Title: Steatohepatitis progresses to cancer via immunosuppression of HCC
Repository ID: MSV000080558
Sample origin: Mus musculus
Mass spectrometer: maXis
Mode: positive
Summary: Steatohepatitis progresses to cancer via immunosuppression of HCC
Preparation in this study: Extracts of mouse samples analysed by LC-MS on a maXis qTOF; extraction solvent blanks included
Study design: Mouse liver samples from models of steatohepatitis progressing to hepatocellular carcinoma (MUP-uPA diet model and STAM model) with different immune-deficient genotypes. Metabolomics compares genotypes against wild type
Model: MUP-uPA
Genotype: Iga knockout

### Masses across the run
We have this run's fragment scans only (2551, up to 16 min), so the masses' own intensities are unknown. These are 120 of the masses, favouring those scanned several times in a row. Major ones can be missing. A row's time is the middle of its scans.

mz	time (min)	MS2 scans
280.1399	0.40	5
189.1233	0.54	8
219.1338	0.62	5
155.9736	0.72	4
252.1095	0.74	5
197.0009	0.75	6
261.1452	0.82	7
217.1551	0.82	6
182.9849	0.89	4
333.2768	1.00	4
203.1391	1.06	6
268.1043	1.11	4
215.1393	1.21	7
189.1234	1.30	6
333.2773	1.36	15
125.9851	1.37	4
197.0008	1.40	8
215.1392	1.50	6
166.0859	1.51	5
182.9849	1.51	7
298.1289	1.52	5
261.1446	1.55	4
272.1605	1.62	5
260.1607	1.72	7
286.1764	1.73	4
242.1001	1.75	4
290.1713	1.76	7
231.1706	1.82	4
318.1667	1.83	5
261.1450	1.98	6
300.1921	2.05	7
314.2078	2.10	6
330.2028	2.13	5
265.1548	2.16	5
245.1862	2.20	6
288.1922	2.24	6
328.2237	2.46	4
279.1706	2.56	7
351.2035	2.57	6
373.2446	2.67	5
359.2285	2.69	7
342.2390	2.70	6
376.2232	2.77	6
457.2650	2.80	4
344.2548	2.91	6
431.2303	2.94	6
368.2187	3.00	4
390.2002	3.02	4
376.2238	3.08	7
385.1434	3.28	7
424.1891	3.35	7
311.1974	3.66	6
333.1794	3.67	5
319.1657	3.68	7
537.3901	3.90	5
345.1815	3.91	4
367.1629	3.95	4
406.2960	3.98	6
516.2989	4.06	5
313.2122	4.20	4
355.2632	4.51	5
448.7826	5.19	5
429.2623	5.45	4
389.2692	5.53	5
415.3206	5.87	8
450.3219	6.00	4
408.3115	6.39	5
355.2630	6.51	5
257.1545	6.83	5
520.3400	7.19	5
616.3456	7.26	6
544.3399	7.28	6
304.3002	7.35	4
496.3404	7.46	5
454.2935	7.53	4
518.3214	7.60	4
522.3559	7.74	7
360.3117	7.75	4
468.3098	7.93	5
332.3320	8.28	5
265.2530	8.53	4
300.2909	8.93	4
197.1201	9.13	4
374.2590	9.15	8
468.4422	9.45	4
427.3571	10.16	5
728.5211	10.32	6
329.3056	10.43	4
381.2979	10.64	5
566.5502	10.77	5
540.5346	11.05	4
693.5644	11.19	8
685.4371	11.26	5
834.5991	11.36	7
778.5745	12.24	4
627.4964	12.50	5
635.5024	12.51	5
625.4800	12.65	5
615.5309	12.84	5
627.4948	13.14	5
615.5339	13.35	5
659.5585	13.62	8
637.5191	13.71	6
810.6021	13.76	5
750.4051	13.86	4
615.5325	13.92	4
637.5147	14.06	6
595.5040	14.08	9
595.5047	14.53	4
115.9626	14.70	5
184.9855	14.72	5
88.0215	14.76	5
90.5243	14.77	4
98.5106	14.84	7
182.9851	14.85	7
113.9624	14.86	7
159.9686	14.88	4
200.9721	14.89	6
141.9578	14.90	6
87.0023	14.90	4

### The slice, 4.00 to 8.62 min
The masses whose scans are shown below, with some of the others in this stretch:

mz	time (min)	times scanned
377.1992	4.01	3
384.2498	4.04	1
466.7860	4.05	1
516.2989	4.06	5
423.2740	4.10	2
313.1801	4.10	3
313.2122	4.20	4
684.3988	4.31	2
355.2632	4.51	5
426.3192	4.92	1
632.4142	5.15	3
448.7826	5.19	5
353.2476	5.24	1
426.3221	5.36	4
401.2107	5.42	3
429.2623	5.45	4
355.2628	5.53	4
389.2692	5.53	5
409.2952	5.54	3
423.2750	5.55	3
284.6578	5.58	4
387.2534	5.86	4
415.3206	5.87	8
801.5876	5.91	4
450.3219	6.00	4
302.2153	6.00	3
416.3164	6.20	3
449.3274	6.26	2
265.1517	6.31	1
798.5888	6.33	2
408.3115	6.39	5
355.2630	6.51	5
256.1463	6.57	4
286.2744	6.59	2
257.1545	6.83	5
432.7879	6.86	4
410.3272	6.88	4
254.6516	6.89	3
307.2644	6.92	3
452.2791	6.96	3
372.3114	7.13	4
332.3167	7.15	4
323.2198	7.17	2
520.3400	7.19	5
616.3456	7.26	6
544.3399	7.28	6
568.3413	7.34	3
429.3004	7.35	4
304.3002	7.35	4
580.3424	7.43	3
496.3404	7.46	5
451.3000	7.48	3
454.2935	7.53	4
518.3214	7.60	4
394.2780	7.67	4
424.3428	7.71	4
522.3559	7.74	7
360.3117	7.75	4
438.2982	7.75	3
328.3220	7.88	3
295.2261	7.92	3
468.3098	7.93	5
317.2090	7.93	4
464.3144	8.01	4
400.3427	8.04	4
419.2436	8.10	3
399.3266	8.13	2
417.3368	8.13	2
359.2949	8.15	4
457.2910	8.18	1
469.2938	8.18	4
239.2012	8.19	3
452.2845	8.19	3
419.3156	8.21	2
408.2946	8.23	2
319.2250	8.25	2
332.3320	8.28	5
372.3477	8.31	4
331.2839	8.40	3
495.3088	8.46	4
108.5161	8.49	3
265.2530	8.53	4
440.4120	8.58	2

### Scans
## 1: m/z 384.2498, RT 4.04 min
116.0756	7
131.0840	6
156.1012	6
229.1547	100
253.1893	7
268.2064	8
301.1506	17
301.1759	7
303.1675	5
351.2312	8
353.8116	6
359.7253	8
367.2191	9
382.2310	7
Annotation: Likely formula C19H33N3O5 ([M+H]+, ion C19H34N3O5+).
Assigned peaks:
156.1012 C8H14NO2+
229.1547 C11H21N2O3+ loss of C8H13NO2
253.1893 C14H25N2O2+ loss of C5H9NO3
301.1759 C14H25N2O5+ loss of C5H9N

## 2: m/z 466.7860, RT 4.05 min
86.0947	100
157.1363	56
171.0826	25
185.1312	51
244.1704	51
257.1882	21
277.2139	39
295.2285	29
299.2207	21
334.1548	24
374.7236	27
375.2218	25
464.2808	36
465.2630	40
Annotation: Unassigned.

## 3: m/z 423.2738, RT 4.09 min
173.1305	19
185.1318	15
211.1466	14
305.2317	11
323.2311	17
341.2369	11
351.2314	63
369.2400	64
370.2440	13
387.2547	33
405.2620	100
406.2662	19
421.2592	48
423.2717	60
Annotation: The ion is C24H39O6+.
Assigned peaks:
185.1318 C14H17+
211.1466 C16H19+
305.2317 C16H33O5+ loss of C8H6O
351.2314 C24H31O2+
369.2400 C24H33O3+ loss of 3 H2O
405.2620 C24H37O5+ loss of H2O
423.2717 C24H39O6+ precursor
Ranked candidates for C24H38O6 [M+H]+:
CC(CCC(=O)O)C1CCC2C3C(O)CC4CC(O)CCC4(C)C3C(=O)C(O)C12C: 0.20
CC(CCC(=O)O)C1CCC2C3C(O)CC4CC(O)CCC4(C)C3(O)CC(=O)C12C: 0.08
CC(CCC(=O)O)C1CCC2C3C(O)C(=O)C4CC(O)CCC4(C)C3CC(O)C12C: 0.05
other: 0.67

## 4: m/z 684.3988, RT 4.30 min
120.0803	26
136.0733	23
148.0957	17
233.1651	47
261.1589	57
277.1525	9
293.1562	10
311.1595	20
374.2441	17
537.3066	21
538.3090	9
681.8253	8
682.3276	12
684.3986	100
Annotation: Likely formula C36H53N5O8 ([M+H]+, ion C36H54N5O8+).
Assigned peaks:
120.0803 C8H10N+
148.0957 C6H14NO3+
233.1651 C14H21N2O+
261.1589 C15H21N2O2+
311.1595 C15H23N2O5+

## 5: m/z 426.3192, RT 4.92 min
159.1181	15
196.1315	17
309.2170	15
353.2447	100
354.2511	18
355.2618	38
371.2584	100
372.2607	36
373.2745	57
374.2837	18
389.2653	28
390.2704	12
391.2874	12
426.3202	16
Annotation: The ion is C24H44NO5+. A better scan would help confirm this. Some main peaks are unassigned, so the spectrum may be mixed.

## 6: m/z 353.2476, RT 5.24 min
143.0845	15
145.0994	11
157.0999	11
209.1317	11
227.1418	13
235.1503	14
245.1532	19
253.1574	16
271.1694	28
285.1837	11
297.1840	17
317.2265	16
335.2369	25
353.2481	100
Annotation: The ion is C24H33O2+.
Assigned peaks:
143.0845 C11H11+
157.0999 C12H13+ loss of C12H20O2
209.1317 C16H17+ loss of C8H16O2
227.1418 C16H19O+ loss of C8H14O
245.1532 C16H21O2+ loss of C8H12
253.1574 C18H21O+ loss of C6H12O
271.1694 C18H23O2+ loss of C6H10
285.1837 C19H25O2+ loss of C5H8
297.1840 C20H25O2+ loss of C4H8
317.2265 C24H29+ loss of 2 H2O
335.2369 C24H31O+ loss of H2O
353.2481 C24H33O2+ precursor

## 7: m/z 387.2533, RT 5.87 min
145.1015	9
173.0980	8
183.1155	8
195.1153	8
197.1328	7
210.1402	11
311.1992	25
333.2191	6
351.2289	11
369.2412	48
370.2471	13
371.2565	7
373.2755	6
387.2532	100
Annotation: The ion is C24H35O4+.
Assigned peaks:
145.1015 C11H13+
183.1155 C14H15+
195.1153 C15H15+ loss of C9H20O4
197.1328 C15H17+ loss of C9H18O4
210.1402 C16H18+•
311.1992 C21H27O2+ loss of C3H8O2
333.2191 C24H29O+ loss of 3 H2O
351.2289 C24H31O2+ loss of 2 H2O
369.2412 C24H33O3+ loss of H2O
387.2532 C24H35O4+ precursor

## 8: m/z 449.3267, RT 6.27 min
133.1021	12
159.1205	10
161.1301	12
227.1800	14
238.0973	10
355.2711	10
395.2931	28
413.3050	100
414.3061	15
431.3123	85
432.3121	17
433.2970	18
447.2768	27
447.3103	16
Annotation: The ion is C27H45O5+.
Assigned peaks:
395.2931 C27H39O2+ loss of 3 H2O
413.3050 C27H41O3+ loss of 2 H2O
431.3123 C27H43O4+ loss of H2O
Ranked candidates for C27H44O5 [M+H]+:
22-Deoxyecdysone, CC(CCCC(C)(C)O)C1CCC2(O)C3=CC(=O)C4CC(O)C(O)CC4(C)C3CCC12C: 0.07
CC1CCC2(OC1)OC1C(O)C3C4CCC5CC(O)CCC5(C)C4CC(O)C3(C)C1C2C: 0.04
certonardosterol Q4, CC(CO)CCCC(C)C1CC(=O)C2=C3CC(O)C4C(O)C(O)CCC4(C)C3CCC21C: 0.04
other: 0.85

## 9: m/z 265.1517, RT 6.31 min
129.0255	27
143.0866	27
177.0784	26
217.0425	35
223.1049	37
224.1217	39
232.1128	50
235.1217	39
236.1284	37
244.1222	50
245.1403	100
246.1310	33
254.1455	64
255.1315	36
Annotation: Losses from the precursor: C3H6 to 223.1049.

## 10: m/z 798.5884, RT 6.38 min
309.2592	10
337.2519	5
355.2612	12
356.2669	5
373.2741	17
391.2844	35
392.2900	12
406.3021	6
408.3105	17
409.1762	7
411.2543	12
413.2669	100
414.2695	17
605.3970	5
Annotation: The ion is C48H80NO8+. Another ion of the same compound would help confirm this.
Assigned peaks:
337.2519 C24H33O+
355.2612 C24H35O2+
373.2741 C24H37O3+
391.2844 C24H39O4+
408.3105 C24H42NO4+
409.1762 C28H25O3+
411.2543 C29H33NO+•
413.2669 C26H37O4+

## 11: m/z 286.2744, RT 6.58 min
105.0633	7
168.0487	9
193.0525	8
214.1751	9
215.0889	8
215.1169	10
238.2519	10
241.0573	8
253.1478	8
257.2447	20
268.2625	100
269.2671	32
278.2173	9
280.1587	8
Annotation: The ion is C17H36NO2+.
Assigned peaks:
238.2519 C16H32N+ loss of CH4O2
268.2625 C17H34NO+ loss of H2O

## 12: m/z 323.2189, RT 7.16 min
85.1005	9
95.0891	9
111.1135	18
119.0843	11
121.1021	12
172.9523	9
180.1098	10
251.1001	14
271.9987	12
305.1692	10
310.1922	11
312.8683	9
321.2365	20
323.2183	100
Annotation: Fragments with one fitting formula: 119.0843 C9H11+, 85.1005 C6H13+.

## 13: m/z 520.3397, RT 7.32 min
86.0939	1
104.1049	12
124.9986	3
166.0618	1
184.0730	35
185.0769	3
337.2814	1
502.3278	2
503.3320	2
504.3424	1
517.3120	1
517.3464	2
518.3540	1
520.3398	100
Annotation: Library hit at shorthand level: LPC 18:2 | C26H50NO7P | [M+H]+. Double-bond position and branching are not determined.
Assigned peaks:
124.9986 C2H6O4P+
166.0618 C5H13NO3P+
184.0730 C5H15NO4P+
502.3278 C26H49NO6P+ loss of H2O
520.3398 C26H51NO7P+ precursor

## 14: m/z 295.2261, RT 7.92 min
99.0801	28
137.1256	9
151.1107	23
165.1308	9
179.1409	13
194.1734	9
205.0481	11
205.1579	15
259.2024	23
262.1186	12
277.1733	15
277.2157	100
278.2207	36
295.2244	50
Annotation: The ion is C18H31O3+.
Assigned peaks:
99.0801 C6H11O+ loss of C12H20O2
151.1107 C10H15O+ loss of C8H16O2
205.1579 C14H21O+ loss of C4H10O2
277.2157 C18H29O2+ loss of H2O
295.2244 C18H31O3+ precursor

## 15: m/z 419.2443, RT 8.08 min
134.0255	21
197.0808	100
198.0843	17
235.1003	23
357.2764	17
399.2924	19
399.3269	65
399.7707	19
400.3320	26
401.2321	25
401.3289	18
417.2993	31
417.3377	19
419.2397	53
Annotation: The ion is C24H35O6+. A better scan would help confirm this. Some main peaks are unassigned, so the spectrum may be mixed.

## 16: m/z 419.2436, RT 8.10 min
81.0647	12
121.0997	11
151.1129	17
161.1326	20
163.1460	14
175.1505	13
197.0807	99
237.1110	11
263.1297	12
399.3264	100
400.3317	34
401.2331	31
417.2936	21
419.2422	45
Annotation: Best ion formula, uncertain: C24H35O6+.

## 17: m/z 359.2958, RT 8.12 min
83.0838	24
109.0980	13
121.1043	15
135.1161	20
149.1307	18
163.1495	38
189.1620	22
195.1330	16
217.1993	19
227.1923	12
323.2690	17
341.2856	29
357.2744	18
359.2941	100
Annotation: Best ion formula, uncertain: C24H39O2+.

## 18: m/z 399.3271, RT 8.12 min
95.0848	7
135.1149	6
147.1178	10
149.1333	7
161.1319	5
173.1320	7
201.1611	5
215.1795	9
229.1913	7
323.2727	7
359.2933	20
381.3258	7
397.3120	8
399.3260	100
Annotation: Best ion formula, uncertain: C27H43O2+.

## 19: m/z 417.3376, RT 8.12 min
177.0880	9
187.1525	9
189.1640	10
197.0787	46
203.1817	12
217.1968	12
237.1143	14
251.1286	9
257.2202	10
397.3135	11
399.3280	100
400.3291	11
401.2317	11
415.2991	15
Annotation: The ion is C27H45O3+. A better scan would help confirm this.

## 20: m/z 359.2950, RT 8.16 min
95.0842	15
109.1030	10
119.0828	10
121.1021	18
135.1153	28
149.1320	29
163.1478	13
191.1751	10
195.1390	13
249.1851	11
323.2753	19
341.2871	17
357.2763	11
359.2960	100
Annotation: Fragments with one fitting formula: 163.1478 C12H19+, 149.1320 C11H17+.

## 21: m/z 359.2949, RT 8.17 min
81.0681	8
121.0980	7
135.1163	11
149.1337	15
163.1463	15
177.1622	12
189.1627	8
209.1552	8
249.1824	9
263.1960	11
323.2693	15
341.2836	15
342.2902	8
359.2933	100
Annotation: The ion is C24H39O2+. A better scan would help confirm this.

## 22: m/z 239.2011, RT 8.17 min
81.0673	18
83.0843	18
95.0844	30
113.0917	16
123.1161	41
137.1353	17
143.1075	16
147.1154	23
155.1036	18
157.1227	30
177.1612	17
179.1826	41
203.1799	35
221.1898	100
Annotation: The ion is C15H27O2+. A better scan would help confirm this.

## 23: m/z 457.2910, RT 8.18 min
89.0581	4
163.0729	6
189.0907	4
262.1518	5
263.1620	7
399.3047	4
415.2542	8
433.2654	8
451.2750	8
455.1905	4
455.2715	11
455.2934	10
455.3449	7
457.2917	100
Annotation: Not annotated.

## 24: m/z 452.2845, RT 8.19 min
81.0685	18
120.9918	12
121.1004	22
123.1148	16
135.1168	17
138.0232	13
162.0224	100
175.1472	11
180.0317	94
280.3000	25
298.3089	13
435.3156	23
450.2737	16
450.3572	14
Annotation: Best ion formula, uncertain: C25H42NO4S+. A better scan would help confirm this.

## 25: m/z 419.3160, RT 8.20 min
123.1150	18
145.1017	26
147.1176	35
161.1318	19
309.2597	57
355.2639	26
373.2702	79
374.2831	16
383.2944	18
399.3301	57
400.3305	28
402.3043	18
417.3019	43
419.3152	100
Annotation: Best ion formula, uncertain: C26H43O4+.

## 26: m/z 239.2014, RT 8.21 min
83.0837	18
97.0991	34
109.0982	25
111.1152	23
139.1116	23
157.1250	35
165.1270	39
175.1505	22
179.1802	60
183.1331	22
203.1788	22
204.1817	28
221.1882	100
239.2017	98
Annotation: Losses from the precursor: 2 H2O to 203.1788, C2H4O2 to 179.1802. Fragments with one fitting formula: 165.1270 C11H17O+, 139.1116 C9H15O+.

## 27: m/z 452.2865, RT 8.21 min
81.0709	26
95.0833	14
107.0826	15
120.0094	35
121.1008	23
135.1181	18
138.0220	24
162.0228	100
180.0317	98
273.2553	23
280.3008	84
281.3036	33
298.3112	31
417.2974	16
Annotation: Fragments with one fitting formula: 121.1008 C9H13+.

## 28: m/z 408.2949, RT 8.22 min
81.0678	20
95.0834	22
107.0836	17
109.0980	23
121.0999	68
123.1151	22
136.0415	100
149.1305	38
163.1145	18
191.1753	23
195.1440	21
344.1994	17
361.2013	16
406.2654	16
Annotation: Fragments with one fitting formula: 121.0999 C9H13+.

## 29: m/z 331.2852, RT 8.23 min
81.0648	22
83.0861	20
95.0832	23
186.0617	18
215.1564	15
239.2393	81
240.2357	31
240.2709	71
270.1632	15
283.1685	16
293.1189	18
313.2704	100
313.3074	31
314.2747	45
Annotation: Best ion formula, uncertain: C19H39O4+. Some main peaks are unassigned, so the spectrum may be mixed.

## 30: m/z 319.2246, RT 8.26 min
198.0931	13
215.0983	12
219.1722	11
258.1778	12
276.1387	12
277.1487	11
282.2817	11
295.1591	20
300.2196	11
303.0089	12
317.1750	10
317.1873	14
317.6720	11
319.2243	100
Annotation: The ion is C18H32NaO3+. Another ion of the same compound would help confirm this.

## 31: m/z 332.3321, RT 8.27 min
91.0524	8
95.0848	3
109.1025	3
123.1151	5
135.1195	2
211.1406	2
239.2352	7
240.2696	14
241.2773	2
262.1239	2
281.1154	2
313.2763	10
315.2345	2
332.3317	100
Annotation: Best ion formula, uncertain: C23H42N+.

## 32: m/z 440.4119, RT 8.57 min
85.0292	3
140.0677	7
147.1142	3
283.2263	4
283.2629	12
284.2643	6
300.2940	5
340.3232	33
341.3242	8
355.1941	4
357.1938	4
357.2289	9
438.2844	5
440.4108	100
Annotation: Best ion formula, uncertain: C27H54NO3+. A better scan would help confirm this.

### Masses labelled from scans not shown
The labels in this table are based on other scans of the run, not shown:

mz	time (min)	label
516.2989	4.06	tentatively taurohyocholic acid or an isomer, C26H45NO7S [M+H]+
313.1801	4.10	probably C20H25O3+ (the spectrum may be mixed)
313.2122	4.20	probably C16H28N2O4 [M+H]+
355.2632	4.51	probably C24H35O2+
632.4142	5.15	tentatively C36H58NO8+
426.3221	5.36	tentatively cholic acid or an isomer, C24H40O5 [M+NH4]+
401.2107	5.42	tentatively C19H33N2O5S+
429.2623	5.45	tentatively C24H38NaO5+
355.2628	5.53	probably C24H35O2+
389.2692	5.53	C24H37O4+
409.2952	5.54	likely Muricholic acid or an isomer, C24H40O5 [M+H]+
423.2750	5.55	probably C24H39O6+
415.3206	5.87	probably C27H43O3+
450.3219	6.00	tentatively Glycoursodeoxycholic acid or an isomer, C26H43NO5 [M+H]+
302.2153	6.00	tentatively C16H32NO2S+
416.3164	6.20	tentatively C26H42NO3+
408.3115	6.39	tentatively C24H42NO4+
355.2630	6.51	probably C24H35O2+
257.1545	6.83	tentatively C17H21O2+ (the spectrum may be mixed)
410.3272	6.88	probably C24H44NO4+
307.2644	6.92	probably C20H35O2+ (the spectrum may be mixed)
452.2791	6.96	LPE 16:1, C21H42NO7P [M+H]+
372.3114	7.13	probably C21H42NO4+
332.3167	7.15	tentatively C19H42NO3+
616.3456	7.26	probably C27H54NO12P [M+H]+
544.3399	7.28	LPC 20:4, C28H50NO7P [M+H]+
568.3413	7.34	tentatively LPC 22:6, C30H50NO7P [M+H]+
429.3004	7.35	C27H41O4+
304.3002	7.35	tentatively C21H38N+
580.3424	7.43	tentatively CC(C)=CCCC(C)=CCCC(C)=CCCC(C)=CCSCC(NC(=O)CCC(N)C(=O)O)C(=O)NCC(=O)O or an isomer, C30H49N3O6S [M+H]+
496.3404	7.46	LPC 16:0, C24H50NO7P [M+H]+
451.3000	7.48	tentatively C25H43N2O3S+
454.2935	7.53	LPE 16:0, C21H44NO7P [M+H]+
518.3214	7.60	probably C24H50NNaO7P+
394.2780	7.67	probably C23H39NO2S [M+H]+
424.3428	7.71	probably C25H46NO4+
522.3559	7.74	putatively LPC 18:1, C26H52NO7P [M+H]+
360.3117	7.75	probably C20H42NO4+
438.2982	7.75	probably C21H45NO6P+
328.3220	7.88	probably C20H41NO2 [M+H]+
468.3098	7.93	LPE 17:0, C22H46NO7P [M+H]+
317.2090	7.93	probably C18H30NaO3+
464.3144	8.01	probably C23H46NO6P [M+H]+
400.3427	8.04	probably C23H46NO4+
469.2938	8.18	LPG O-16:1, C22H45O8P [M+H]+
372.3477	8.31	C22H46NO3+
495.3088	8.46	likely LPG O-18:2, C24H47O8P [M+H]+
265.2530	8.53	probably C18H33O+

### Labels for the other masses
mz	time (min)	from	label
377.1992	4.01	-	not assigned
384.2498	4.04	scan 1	probably C19H33N3O5 [M+H]+
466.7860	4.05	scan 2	not assigned
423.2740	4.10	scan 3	C24H39O6+
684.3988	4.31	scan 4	probably C36H53N5O8 [M+H]+
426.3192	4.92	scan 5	probably C24H44NO5+ (the spectrum may be mixed)
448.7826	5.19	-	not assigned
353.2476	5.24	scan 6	C24H33O2+
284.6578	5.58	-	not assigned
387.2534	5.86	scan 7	C24H35O4+
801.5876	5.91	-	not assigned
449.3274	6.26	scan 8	C27H45O5+
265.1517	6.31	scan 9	not assigned
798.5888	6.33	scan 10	probably C48H80NO8+
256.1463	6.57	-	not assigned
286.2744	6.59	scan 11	C17H36NO2+
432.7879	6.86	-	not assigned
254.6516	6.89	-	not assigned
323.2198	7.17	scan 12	not assigned
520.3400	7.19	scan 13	putatively LPC 18:2, C26H50NO7P [M+H]+
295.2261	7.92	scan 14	C18H31O3+
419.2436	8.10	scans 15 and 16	probably C24H35O6+ (the spectrum may be mixed)
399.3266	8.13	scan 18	tentatively C27H43O2+
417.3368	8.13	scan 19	probably C27H45O3+
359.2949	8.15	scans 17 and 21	tentatively C24H39O2+
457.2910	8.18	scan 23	not assigned
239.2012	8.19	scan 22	probably C15H27O2+
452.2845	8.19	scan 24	tentatively C25H42NO4S+
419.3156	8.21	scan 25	tentatively C26H43O4+
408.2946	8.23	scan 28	not assigned
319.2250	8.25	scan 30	probably C18H32NaO3+
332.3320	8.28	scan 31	tentatively C23H42N+
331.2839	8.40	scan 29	tentatively C19H39O4+ (the spectrum may be mixed)
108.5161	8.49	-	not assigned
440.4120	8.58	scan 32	tentatively C27H54NO3+